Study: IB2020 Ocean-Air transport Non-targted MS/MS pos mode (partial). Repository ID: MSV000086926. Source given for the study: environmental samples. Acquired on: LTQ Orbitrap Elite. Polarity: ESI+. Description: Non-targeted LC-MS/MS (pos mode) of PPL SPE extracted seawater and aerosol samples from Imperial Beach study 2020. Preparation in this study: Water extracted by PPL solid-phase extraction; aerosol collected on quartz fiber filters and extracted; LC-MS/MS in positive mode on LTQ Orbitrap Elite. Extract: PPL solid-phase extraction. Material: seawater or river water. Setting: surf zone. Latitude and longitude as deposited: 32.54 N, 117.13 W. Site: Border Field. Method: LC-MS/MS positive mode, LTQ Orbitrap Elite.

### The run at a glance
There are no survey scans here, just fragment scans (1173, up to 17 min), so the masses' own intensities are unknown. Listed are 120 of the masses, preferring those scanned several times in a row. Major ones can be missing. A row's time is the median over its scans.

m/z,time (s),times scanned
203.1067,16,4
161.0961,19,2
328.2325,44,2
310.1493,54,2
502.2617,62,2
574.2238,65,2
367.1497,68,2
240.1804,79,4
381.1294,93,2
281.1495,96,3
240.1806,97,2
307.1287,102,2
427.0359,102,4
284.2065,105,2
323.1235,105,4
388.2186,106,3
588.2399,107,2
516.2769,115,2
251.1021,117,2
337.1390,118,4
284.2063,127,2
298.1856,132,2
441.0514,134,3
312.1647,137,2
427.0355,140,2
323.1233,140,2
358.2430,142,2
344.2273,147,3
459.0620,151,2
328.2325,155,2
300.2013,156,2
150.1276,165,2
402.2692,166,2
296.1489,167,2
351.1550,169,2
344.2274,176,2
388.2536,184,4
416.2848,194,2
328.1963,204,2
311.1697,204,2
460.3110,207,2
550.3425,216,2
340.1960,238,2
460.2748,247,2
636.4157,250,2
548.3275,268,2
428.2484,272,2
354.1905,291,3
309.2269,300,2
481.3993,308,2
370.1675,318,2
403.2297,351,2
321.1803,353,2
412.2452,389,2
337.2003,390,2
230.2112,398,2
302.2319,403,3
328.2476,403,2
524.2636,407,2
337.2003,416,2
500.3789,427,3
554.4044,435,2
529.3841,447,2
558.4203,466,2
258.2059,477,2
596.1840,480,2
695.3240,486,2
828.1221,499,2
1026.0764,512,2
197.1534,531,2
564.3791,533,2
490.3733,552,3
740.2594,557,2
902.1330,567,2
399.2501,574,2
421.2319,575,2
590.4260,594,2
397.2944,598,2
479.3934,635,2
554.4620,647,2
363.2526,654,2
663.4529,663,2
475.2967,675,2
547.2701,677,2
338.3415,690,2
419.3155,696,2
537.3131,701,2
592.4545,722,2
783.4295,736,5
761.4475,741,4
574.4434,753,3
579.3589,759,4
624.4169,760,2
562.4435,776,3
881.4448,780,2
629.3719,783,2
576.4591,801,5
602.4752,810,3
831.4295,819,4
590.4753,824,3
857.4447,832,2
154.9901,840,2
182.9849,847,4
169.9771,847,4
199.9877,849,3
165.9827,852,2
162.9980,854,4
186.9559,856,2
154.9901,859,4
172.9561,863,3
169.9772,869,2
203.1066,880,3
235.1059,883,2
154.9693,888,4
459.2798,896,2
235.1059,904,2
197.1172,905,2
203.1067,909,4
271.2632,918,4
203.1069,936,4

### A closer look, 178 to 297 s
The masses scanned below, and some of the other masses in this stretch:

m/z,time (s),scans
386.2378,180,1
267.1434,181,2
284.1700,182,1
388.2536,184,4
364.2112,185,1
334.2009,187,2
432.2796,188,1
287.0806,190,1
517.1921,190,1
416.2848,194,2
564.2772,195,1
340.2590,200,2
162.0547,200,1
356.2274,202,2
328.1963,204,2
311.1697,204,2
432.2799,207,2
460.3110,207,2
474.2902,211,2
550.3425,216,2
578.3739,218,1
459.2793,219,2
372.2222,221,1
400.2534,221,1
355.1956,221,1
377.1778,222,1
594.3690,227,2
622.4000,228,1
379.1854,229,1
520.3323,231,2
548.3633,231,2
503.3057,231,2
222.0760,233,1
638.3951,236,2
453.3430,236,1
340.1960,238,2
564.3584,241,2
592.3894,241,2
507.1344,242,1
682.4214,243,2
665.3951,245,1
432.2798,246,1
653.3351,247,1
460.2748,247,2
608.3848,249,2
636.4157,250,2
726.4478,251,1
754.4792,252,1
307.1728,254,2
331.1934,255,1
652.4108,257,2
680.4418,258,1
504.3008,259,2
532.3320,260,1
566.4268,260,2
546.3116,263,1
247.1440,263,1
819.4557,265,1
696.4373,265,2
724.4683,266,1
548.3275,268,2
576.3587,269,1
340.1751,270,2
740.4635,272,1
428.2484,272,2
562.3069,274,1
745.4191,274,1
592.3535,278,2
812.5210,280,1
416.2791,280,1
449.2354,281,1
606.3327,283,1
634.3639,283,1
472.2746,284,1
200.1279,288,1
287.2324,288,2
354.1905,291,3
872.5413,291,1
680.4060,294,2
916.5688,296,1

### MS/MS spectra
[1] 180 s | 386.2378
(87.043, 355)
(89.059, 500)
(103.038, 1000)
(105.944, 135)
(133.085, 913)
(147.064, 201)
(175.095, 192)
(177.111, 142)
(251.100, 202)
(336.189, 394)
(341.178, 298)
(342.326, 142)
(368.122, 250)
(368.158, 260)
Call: Best ion formula, uncertain: C16H36NO9+. Confidence 0.61.
Peak assignments: 87.043: C4H7O2+; 89.059: C4H9O2+; 103.038: C4H7O3+; 133.085: C6H13O3+; 147.064: C6H11O4+; 175.095: C8H15O4+; 177.111: C8H17O4+; 341.178: C14H29O9+ (C2H7N lost)

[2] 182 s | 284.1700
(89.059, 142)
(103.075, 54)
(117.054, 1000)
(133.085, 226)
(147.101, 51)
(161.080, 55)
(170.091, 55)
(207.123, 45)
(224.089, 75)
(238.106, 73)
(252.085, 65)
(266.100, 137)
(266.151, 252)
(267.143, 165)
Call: Formula candidates: C11H26NO7+, score 0.79. The first would be C11H22O7 as [M+NH4]+. If C11H26NO7+: fragment formulas: 267.143 C11H23O7+, 147.101 C7H15O3+, 133.085 C6H13O3+, 117.054 C5H9O3+, 103.075 C5H11O2+, 89.059 C4H9O2+. Mass differences fit NH3 to 267.143.

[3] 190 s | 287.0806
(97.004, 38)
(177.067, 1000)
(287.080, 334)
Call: Likely CCC1(COP(C)(=O)OC)COP(C)(=O)OC1 (C9H20O6P2, [M+H]+). Confidence 0.77. Likely class: Organooxygen compounds.
Candidates for C9H20O6P2 [M+H]+, with the chance of each: CCC1(COP(C)(=O)OC)COP(C)(=O)OC1 (77%); not listed (23%)
Peak assignments: 177.067: C7H14O3P+ (*CC1(CC)COP(C)(=O)OC1); 287.080: C9H21O6P2+ (precursor)

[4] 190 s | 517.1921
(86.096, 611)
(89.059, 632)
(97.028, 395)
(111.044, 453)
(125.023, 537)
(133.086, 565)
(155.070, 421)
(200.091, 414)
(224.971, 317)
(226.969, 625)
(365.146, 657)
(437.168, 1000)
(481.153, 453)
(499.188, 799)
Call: Fragments with one fitting formula: 133.086 C6H13O3+, 125.023 C6H5O3+, 111.044 C6H7O2+, 97.028 C5H5O2+, 89.059 C4H9O2+, 86.096 C5H12N+.

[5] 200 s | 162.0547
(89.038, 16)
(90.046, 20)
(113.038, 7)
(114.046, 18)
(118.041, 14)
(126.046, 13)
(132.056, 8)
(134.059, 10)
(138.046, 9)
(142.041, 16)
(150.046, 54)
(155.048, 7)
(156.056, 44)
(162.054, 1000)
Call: The ion is C9H8NO2+.

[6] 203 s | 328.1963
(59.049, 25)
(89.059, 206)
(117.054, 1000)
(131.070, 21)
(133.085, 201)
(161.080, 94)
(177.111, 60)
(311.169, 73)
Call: Likely COC(=O)COCCOCCOCCOCCOCCO (C13H26O8, [M+NH4]+). Confidence 0.73. Likely class: Carboxylic acids and derivatives.
Candidates for C13H26O8 [M+NH4]+, with the chance of each: COC(=O)COCCOCCOCCOCCOCCO (73%); not listed (27%)
Peak assignments: 89.059: C4H9O2+ (*CCOCCO); 117.054: C5H9O3+; 133.085: C6H13O3+ (*CCOCCOCCO); 161.080: C7H13O4+; 177.111: C8H17O4+ (*CCOCCOCCOCCO); 311.169: C13H27O8+ (NH3 lost)

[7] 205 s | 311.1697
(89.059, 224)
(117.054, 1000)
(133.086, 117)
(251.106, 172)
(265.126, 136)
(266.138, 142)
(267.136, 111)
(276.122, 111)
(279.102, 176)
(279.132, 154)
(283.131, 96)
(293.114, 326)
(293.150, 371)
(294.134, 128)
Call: Comes out with scan 6, and the two masses fit one molecule, C13H26O8, as [M+NH4]+ there and [M+H]+ here. The ion is then C13H27O8+.

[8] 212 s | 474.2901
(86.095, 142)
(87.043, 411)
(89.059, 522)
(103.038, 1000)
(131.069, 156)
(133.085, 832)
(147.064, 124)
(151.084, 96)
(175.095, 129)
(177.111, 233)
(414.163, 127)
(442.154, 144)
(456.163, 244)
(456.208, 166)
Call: Best ion formula, uncertain: C20H44NO11+. Confidence 0.57.
Candidates, with the chance of each: NOCCOCCOCCOCCOCCOCCOCCOCCOCCOCCO as [M+H]+ (8%); COC(=O)CCOCCOCCOCCOCCOCCOCCOCCOCCO as [M+NH4]+ (5%); NC(O)COCCOCCOCCOCCOCCOCCOCCOCCOCCO as [M+H]+ (3%); not listed (84%)
Peak assignments: 86.095: C5H12N+; 87.043: C4H7O2+; 89.059: C4H9O2+; 103.038: C4H7O3+; 131.069: C6H11O3+; 133.085: C6H13O3+; 147.064: C6H11O4+; 175.095: C8H15O4+; 177.111: C8H17O4+

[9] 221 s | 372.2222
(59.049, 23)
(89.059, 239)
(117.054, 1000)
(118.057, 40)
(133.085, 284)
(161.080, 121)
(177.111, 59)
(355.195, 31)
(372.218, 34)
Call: Likely COC(=O)COCCOCCOCCOCCOCCOCCO (C15H30O9, [M+NH4]+). Confidence 0.73. Likely class: Carboxylic acids and derivatives.
Candidates for C15H30O9 [M+NH4]+, with the chance of each: COC(=O)COCCOCCOCCOCCOCCOCCO (73%); O=C(O)CCOCCOCCOCCOCCOCCOCCO (5%); not listed (22%)
Peak assignments: 89.059: C4H9O2+ (*CCOCCO); 117.054: C5H9O3+; 133.085: C6H13O3+ (*CCOCCOCCO); 161.080: C7H13O4+; 177.111: C8H17O4+ (*CCOCCOCCOCCO); 372.218: C15H34NO9+ (precursor)

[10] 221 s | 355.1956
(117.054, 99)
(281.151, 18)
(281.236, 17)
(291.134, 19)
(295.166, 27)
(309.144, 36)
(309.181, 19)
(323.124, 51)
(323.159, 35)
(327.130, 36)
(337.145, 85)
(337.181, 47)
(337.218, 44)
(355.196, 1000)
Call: Elutes with scan 9, and the two masses fit one molecule, C15H30O9, as [M+NH4]+ there and [M+H]+ here. The ion is then C15H31O9+.

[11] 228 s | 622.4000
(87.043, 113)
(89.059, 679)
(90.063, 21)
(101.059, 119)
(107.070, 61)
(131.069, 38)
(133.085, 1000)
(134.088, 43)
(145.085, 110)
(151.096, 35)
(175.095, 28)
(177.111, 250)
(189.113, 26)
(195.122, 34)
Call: C27H60NO14+; most likely C27H56O14 as [M+NH4]+. No structure assigned. Confidence 0.86. Likely class: Organooxygen compounds.
Candidates for C27H56O14 [M+NH4]+, with the chance of each: COCCOCCOCCOCCOCCOCCOCCOCCOCCOCCOCCOCCOCCO (24%); OCCOCCOCCOCCOCCOCCOCCCOCCOCCOCCOCCOCCOCCO (in silico) (4%); CC(COCCOCCOCCOCCOCCOCCO)OCCOCCOCCOCCOCCOCCO (in silico) (3%); CC(O)COCCOCCOCCOCCOCCOCCOCCOCCOCCOCCOCCOCCO (in silico) (3%); not listed (66%)
Peak assignments: 87.043: C4H7O2+; 89.059: C4H9O2+; 101.059: C5H9O2+; 107.070: C4H11O3+; 133.085: C6H13O3+; 145.085: C7H13O3+; 177.111: C8H17O4+

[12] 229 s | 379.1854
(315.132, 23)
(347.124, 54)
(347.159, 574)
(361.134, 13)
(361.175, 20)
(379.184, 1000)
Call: Formula candidates: C19H27N2O6+, score 0.81. The first would be C19H26N2O6 as [M+H]+. Mass differences fit CH4O to 347.159.

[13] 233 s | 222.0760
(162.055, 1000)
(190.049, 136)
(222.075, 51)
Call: C11H12NO4+; most likely C11H11NO4 as [M+H]+. No structure assigned. Confidence 0.78.
Peak assignments: 162.055: C9H8NO2+ (C2H4O2 lost); 190.049: C10H8NO3+ (CH4O lost); 222.075: C11H12NO4+ (precursor)

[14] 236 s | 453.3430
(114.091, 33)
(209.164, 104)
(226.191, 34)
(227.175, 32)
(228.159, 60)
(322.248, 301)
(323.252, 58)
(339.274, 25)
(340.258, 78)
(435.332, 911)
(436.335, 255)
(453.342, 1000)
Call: [M+H]+ of C24H44N4O4; best candidate, uncertain: O=C1CCCCCNC(=O)CCCCCNC(=O)CCCCCNC(=O)CCCCCN1. Confidence 0.65. Likely class: Lactams.
Candidates for C24H44N4O4 [M+H]+, with the chance of each: O=C1CCCCCNC(=O)CCCCCNC(=O)CCCCCNC(=O)CCCCCN1 (65%); not listed (35%)
Peak assignments: 209.164: C12H21N2O+; 228.159: C12H22NO3+; 322.248: C18H32N3O2+ (C6H13NO2 lost); 340.258: C18H34N3O3+ (C6H11NO lost); 435.332: C24H43N4O3+ (H2O lost); 453.342: C24H45N4O4+ (precursor)

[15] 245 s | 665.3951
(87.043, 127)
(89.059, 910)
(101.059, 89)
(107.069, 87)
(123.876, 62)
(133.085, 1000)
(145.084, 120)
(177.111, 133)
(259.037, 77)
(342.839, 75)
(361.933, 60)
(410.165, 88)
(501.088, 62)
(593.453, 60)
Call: Best ion formula, uncertain: C29H61O16+. Confidence 0.56.
Candidates for C29H60O16 [M+H]+, with the chance of each: OCCOCCOCCOCCOCCOCCOCCOCC(O)COCCOCCOCCOCCOCCOCCO (in silico) (5%); OCCOCCOCCOCCOCCOCCOCCOCCOCCOCCOCCOCCOCCOCC(O)CO (in silico) (3%); OCCOCCOCCOCCOCCOCCOCCOCOCCOCCOCCOCCOCCOCCOCCO (in silico) (3%); not listed (89%)
Peak assignments: 87.043: C4H7O2+; 89.059: C4H9O2+; 101.059: C5H9O2+; 107.069: C4H11O3+; 133.085: C6H13O3+; 145.084: C7H13O3+; 177.111: C8H17O4+

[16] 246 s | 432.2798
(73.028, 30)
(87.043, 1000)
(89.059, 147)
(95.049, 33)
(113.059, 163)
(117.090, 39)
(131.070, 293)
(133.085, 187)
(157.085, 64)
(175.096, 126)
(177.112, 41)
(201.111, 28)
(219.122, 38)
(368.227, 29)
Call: [M+NH4]+ of C18H38O10; best candidate, uncertain: Nonaethylene glycol, OCCOCCOCCOCCOCCOCCOCCOCCOCCO. Confidence 0.63. Likely class: Organooxygen compounds.
Candidates for C18H38O10 [M+NH4]+, with the chance of each: Nonaethylene glycol, OCCOCCOCCOCCOCCOCCOCCOCCOCCO (63%); not listed (37%)
Peak assignments: 87.043: C4H7O2+; 89.059: C4H9O2+; 113.059: C6H9O2+; 131.070: C6H11O3+; 133.085: C6H13O3+; 157.085: C8H13O3+; 175.096: C8H15O4+; 177.112: C8H17O4+

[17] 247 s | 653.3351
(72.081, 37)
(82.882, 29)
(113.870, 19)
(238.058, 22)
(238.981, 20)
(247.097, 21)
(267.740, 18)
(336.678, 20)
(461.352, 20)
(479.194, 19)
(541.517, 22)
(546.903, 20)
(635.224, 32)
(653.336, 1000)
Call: The ion is C28H54NaO15+. This ion alone may not settle the call.

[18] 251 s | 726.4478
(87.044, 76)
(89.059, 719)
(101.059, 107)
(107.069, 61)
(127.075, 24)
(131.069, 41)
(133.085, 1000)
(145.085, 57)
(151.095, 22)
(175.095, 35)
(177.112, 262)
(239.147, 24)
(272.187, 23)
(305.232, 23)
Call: C31H68NO17+; most likely C31H64O17 as [M+NH4]+. No structure assigned. Confidence 0.80. Likely class: Glycerolipids.
Candidates for C31H64O17 [M+NH4]+, with the chance of each: OCCOCCOCCOCCOCCOCCOCCOCC(O)COCCOCCOCCOCCOCCOCCOCCO (in silico) (7%); OCCOCCOCCOCCOCCOCCOCCOCCOCC(O)COCCOCCOCCOCCOCCOCCO (in silico) (3%); not listed (90%)
Peak assignments: 87.044: C4H7O2+; 89.059: C4H9O2+; 101.059: C5H9O2+; 107.069: C4H11O3+; 131.069: C6H11O3+; 133.085: C6H13O3+; 145.085: C7H13O3+; 177.112: C8H17O4+

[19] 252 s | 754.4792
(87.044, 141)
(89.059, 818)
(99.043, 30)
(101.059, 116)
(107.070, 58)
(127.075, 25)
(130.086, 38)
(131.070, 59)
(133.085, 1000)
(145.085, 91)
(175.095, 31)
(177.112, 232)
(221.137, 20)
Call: [M+NH4]+ of C33H68O17; a weak lead is OCCCOCCOCCOCCOCCOCCOCCOCCOCCOCCOCCOCCOCCOCCOCCOCCO or something close to it. Confidence 0.51.
Peak assignments: 87.044: C4H7O2+; 89.059: C4H9O2+; 101.059: C5H9O2+; 107.070: C4H11O3+; 131.070: C6H11O3+; 133.085: C6H13O3+; 145.085: C7H13O3+; 177.112: C8H17O4+

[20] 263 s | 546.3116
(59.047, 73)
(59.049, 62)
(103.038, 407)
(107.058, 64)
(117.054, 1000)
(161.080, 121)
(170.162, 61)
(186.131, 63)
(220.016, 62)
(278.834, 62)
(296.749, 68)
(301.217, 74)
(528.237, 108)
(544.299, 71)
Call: C23H48NO13+; most likely C23H44O13 as [M+NH4]+. No structure assigned. Confidence 0.88. Likely class: Carboxylic acids and derivatives. This scan alone may not settle the call.
Candidates for C23H44O13 [M+NH4]+, with the chance of each: COC(=O)CCOCCOCCOCCOCCOCCOCCOCCOCCOCC(=O)OC (30%); COC(=O)CCOCCOCCOCCOCCOCCOCCOCCOCCOCCC(=O)O (8%); COC(=O)COCCOCCOCCOCCOCCOCCOCCOCCOCCOC(C)=O (4%); O=CCOCCOCCOCCOCCOCCOCCOCCOCCOCCOCCC(=O)O (3%); not listed (55%)
Peak assignments: 59.049: C3H7O+; 103.038: C4H7O3+; 117.054: C5H9O3+; 161.080: C7H13O4+

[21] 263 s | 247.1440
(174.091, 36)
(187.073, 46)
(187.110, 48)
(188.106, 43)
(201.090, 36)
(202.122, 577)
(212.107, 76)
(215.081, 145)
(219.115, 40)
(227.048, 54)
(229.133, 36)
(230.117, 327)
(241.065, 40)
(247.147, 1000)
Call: Formula candidates: C14H19N2O2+, score 0.92. The first would be C14H18N2O2 as [M+H]+. If C14H19N2O2+: assigned product ions: 230.117 C14H16NO2+, 229.133 C14H17N2O+, 212.107 C14H14NO+, 202.122 C13H16NO+, 201.090 C13H13O2+, 188.106 C12H14NO+, 187.110 C13H15O+, 174.091 C11H12NO+. Mass differences fit NH3 to 230.117, H2O + NH3 to 212.107, CH3NO to 202.122.

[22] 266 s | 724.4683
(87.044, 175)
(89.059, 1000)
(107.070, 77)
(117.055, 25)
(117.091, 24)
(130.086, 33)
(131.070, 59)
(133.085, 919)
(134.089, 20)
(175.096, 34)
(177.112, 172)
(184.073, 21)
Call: Best ion formula, uncertain: C32H70NO16+. Confidence 0.59.
Candidates for C32H66O16 [M+NH4]+, with the chance of each: OCCOCCOCCOCCOCCOCCOCCOCCCCOCCOCCOCCOCCOCCOCCOCCO (in silico) (11%); CCOCCOCCOCCOCCOCCOCCOCCOCCOCCOCCOCCOCCOCCOCCOCCO (4%); not listed (85%)
Peak assignments: 87.044: C4H7O2+; 89.059: C4H9O2+; 107.070: C4H11O3+; 131.070: C6H11O3+; 133.085: C6H13O3+; 177.112: C8H17O4+

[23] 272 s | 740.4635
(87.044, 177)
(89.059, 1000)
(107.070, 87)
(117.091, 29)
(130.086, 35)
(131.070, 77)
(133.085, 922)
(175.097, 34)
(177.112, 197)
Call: Likely HO-PEG16-OH, OCCOCCOCCOCCOCCOCCOCCOCCOCCOCCOCCOCCOCCOCCOCCOCCO (C32H66O17, [M+NH4]+). Confidence 0.84. Likely class: Organooxygen compounds.
Candidates for C32H66O17 [M+NH4]+, with the chance of each: HO-PEG16-OH, OCCOCCOCCOCCOCCOCCOCCOCCOCCOCCOCCOCCOCCOCCOCCOCCO (84%); not listed (16%)
Peak assignments: 87.044: C4H7O2+; 89.059: C4H9O2+ (*CCOCCO); 107.070: C4H11O3+ (*OCCOCCO); 131.070: C6H11O3+; 133.085: C6H13O3+ (*CCOCCOCCO); 177.112: C8H17O4+ (*CCOCCOCCOCCO)

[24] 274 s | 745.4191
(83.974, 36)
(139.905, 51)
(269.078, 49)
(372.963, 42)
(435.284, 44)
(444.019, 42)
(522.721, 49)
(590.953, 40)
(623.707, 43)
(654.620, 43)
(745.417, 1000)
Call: Comes out with scan 23, and together they fit one molecule, C32H66O17, as [M+NH4]+ there and [M+Na]+ here. The ion is then C32H66NaO17+.

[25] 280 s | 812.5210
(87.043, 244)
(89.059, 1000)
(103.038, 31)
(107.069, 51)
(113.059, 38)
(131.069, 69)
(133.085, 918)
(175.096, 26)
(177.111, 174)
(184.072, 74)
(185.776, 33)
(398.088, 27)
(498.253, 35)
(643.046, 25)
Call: C36H78NO18+; most likely C36H74O18 as [M+NH4]+. No structure assigned. Confidence 0.88. Likely class: Organooxygen compounds.
Peak assignments: 87.043: C4H7O2+; 89.059: C4H9O2+; 107.069: C4H11O3+; 131.069: C6H11O3+; 133.085: C6H13O3+; 177.111: C8H17O4+

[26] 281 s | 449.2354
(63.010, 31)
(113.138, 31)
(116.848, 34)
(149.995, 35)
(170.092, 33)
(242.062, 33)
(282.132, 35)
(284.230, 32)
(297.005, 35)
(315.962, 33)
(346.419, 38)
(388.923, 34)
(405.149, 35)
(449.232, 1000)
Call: The ion is C19H38NaO10+. This ion alone may not settle the call.

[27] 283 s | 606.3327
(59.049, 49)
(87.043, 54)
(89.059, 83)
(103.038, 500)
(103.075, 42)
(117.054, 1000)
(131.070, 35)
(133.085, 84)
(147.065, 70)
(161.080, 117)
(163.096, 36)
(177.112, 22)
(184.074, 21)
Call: Likely COC(=O)COCCOCCOCCOCCOCCOCCOCCOCCOCCOCCOCC(=O)O (C25H48O15, [M+NH4]+). Confidence 0.71. Likely class: Carboxylic acids and derivatives.
Candidates for C25H48O15 [M+NH4]+, with the chance of each: COC(=O)COCCOCCOCCOCCOCCOCCOCCOCCOCCOCCOCC(=O)O (71%); not listed (29%)
Peak assignments: 59.049: C3H7O+; 87.043: C4H7O2+; 89.059: C4H9O2+; 103.038: C4H7O3+; 103.075: C5H11O2+; 117.054: C5H9O3+ (*CCOCC(=O)OC); 133.085: C6H13O3+; 147.065: C6H11O4+; 161.080: C7H13O4+ (*CCOCCOCC(=O)OC)

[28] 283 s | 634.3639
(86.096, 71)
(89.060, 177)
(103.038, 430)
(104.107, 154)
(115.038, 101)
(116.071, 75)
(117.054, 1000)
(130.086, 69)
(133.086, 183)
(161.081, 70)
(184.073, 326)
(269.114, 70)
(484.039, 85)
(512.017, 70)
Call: Fragments with one fitting formula: 161.081 C8H9N4+, 117.054 C5H9O3+, 115.038 C5H7O3+, 103.038 C4H7O3+, 86.096 C5H12N+.

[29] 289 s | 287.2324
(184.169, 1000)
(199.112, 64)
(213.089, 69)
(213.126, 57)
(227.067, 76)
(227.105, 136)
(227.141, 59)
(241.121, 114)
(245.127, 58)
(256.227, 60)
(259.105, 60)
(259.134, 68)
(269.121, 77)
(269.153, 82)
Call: C15H31N2O3+; most likely C15H30N2O3 as [M+H]+. No structure assigned. This scan alone may not settle the call. Confidence 0.75.
Peak assignments: 184.169: C11H22NO+ (C4H9NO2 lost)

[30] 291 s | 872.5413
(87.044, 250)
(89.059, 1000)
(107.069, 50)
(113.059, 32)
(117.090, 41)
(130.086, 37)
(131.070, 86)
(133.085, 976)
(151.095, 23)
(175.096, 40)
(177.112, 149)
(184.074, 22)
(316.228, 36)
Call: Likely OCCOCCOCCOCCOCCOCCOCCOCCOCCOCCOCCOCCOCCOCCOCCOCCOCCOCCOCCO (C38H78O20, [M+NH4]+). Confidence 0.73. Likely class: Organooxygen compounds.
Candidates for C38H78O20 [M+NH4]+, with the chance of each: OCCOCCOCCOCCOCCOCCOCCOCCOCCOCCOCCOCCOCCOCCOCCOCCOCCOCCOCCO (73%); not listed (27%)
Peak assignments: 87.044: C4H7O2+; 89.059: C4H9O2+ (*CCOCCO); 107.069: C4H11O3+ (*OCCOCCO); 117.090: C6H13O2+; 131.070: C6H11O3+; 133.085: C6H13O3+ (*CCOCCOCCO); 175.096: C8H15O4+; 177.112: C8H17O4+ (*CCOCCOCCOCCO)

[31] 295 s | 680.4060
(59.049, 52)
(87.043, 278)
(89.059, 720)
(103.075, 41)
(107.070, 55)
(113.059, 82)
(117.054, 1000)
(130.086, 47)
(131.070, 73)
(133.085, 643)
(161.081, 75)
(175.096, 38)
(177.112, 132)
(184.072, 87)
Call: [M+NH4]+ of C29H58O16; best candidate, uncertain: COC(=O)COCCOCCOCCOCCOCCOCCOCCOCCOCCOCCOCCOCCOCCO. Confidence 0.66. Likely class: Carboxylic acids and derivatives.
Candidates for C29H58O16 [M+NH4]+, with the chance of each: COC(=O)COCCOCCOCCOCCOCCOCCOCCOCCOCCOCCOCCOCCOCCO (66%); O=C(O)CCOCCOCCOCCOCCOCCOCCOCCOCCOCCOCCOCCOCCOCCO (3%); not listed (31%)
Peak assignments: 59.049: C3H7O+; 87.043: C4H7O2+; 89.059: C4H9O2+; 103.075: C5H11O2+; 107.070: C4H11O3+; 113.059: C6H9O2+; 117.054: C5H9O3+; 131.070: C6H11O3+; 133.085: C6H13O3+; 177.112: C8H17O4+

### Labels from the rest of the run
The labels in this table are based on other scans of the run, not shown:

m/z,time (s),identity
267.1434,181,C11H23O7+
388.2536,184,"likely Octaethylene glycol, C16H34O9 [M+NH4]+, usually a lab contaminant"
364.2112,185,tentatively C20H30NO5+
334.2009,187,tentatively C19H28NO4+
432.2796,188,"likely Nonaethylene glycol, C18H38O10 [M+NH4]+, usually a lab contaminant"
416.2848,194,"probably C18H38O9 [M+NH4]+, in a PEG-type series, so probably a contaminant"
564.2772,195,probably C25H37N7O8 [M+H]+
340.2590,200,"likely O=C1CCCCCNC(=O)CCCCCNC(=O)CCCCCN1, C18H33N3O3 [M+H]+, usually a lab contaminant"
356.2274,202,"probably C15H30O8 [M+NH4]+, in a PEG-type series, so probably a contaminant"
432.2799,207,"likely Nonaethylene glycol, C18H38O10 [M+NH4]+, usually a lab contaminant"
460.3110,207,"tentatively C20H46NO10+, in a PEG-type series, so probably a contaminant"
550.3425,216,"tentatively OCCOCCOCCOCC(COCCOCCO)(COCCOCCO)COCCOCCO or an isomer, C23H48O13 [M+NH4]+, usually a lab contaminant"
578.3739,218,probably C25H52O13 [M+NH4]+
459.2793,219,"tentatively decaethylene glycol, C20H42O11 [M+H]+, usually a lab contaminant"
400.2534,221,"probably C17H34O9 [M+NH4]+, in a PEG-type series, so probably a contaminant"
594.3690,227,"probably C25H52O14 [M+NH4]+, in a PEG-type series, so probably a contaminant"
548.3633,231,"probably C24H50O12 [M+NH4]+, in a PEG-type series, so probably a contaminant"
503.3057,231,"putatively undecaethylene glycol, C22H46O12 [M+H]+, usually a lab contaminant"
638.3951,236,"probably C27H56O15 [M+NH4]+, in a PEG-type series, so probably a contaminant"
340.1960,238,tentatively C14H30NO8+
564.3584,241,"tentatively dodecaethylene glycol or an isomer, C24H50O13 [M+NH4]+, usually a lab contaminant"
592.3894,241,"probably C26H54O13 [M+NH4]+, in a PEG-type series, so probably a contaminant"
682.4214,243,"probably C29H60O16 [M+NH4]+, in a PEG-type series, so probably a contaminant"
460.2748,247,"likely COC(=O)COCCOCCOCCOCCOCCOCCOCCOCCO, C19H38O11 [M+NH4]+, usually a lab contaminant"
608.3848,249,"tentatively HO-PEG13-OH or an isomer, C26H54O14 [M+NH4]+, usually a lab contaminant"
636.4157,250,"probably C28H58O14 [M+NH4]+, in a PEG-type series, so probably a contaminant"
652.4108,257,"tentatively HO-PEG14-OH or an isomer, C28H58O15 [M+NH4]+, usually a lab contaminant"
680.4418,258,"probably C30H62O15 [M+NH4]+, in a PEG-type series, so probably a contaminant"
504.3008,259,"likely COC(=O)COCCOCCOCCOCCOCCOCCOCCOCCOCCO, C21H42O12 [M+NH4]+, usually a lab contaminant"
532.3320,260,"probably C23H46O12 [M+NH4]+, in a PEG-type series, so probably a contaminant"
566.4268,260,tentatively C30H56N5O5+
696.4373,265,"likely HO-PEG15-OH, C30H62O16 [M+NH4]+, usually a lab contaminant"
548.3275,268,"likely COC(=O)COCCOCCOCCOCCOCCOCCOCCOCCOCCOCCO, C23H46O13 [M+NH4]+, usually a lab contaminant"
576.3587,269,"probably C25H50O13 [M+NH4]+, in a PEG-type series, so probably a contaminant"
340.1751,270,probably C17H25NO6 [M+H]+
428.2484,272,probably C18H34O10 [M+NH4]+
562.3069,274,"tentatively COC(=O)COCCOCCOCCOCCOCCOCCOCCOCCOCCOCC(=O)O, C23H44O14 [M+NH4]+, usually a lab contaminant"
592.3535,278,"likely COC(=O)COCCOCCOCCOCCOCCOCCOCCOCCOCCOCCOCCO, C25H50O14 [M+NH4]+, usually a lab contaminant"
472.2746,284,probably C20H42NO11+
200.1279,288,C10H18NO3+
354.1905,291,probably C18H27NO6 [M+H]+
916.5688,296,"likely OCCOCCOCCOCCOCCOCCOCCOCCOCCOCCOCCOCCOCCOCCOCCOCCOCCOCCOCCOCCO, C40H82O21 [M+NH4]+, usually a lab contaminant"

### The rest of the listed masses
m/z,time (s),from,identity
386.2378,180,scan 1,"tentatively C16H36NO9+, in a PEG-type series, so probably a contaminant"
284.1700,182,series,"probably an ethoxylated polymer, one of a series 44.026 Da apart in neutral mass"
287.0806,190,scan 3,"likely CCC1(COP(C)(=O)OC)COP(C)(=O)OC1, C9H20O6P2 [M+H]+, usually a lab contaminant"
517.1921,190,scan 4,unknown
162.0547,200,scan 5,probably C9H8NO2+
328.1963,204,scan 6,"likely COC(=O)COCCOCCOCCOCCOCCO, C13H26O8 [M+NH4]+, usually a lab contaminant"
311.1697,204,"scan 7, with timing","probably [M+H]+ of the molecule that gives 328.1963 (likely COC(=O)COCCOCCOCCOCCOCCO), usually a lab contaminant"
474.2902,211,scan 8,"tentatively C20H44NO11+, in a PEG-type series, so probably a contaminant"
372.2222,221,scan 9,"likely COC(=O)COCCOCCOCCOCCOCCOCCO, C15H30O9 [M+NH4]+, usually a lab contaminant"
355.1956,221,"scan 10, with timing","probably [M+H]+ of the molecule that gives 372.2222 (likely COC(=O)COCCOCCOCCOCCOCCOCCO), usually a lab contaminant"
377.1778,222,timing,"probably [M+Na]+ of the molecule that gives 372.2222 (likely COC(=O)COCCOCCOCCOCCOCCOCCO), usually a lab contaminant"
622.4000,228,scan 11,probably C27H56O14 [M+NH4]+
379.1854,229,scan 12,unknown
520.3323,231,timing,"probably [M+NH4]+ of the molecule that gives 503.3057 (putatively undecaethylene glycol), usually a lab contaminant"
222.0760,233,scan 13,probably C11H11NO4 [M+H]+
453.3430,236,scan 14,"tentatively O=C1CCCCCNC(=O)CCCCCNC(=O)CCCCCNC(=O)CCCCCN1, C24H44N4O4 [M+H]+, usually a lab contaminant"
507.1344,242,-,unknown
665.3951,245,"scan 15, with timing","probably [M+H]+ of the molecule that gives 682.4214 (C29H60O16), in a PEG-type series, so probably a contaminant"
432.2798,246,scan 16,"tentatively Nonaethylene glycol, C18H38O10 [M+NH4]+, usually a lab contaminant"
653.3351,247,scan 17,probably C28H54NaO15+
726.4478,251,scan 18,"probably C31H64O17 [M+NH4]+, in a PEG-type series, so probably a contaminant"
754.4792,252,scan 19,"tentatively OCCCOCCOCCOCCOCCOCCOCCOCCOCCOCCOCCOCCOCCOCCOCCOCCO or an isomer, C33H68O17 [M+NH4]+, usually a lab contaminant"
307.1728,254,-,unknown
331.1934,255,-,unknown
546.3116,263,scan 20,probably C23H44O13 [M+NH4]+
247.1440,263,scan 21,unknown
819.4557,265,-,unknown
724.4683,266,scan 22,"tentatively C32H70NO16+, in a PEG-type series, so probably a contaminant"
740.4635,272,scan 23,"likely HO-PEG16-OH, C32H66O17 [M+NH4]+, usually a lab contaminant"
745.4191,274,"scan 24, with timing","probably [M+Na]+ of the molecule that gives 740.4635 (likely HO-PEG16-OH), usually a lab contaminant"
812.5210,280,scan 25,probably C36H74O18 [M+NH4]+
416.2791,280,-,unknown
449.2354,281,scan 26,probably C19H38NaO10+
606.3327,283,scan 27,"likely COC(=O)COCCOCCOCCOCCOCCOCCOCCOCCOCCOCCOCC(=O)O, C25H48O15 [M+NH4]+, usually a lab contaminant"
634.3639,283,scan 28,unknown
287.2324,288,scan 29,probably C15H30N2O3 [M+H]+
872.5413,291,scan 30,"likely OCCOCCOCCOCCOCCOCCOCCOCCOCCOCCOCCOCCOCCOCCOCCOCCOCCOCCOCCO, C38H78O20 [M+NH4]+, usually a lab contaminant"
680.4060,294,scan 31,"tentatively COC(=O)COCCOCCOCCOCCOCCOCCOCCOCCOCCOCCOCCOCCOCCO, C29H58O16 [M+NH4]+, usually a lab contaminant"

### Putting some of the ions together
- At 204 s, 2 masses probably come from one molecule, likely COC(=O)COCCOCCOCCOCCOCCO (C13H26O8), usually a lab contaminant: 328.1963 [M+NH4]+ and 311.1697 [M+H]+.
- At 221 s, 3 masses probably come from one molecule, likely COC(=O)COCCOCCOCCOCCOCCOCCO (C15H30O9), usually a lab contaminant: 372.2222 [M+NH4]+, 355.1956 [M+H]+ and 377.1778 [M+Na]+.
- At 231 s, 2 masses probably come from one molecule, putatively undecaethylene glycol (C22H46O12), usually a lab contaminant: 503.3057 [M+H]+ and 520.3323 [M+NH4]+.
- At 243 s, 2 masses probably come from one molecule, C29H60O16, in a PEG-type series, so probably a contaminant: 682.4214 [M+NH4]+ and 665.3951 [M+H]+.
- At 272 s, 2 masses probably come from one molecule, likely HO-PEG16-OH (C32H66O17), usually a lab contaminant: 740.4635 [M+NH4]+ and 745.4191 [M+Na]+.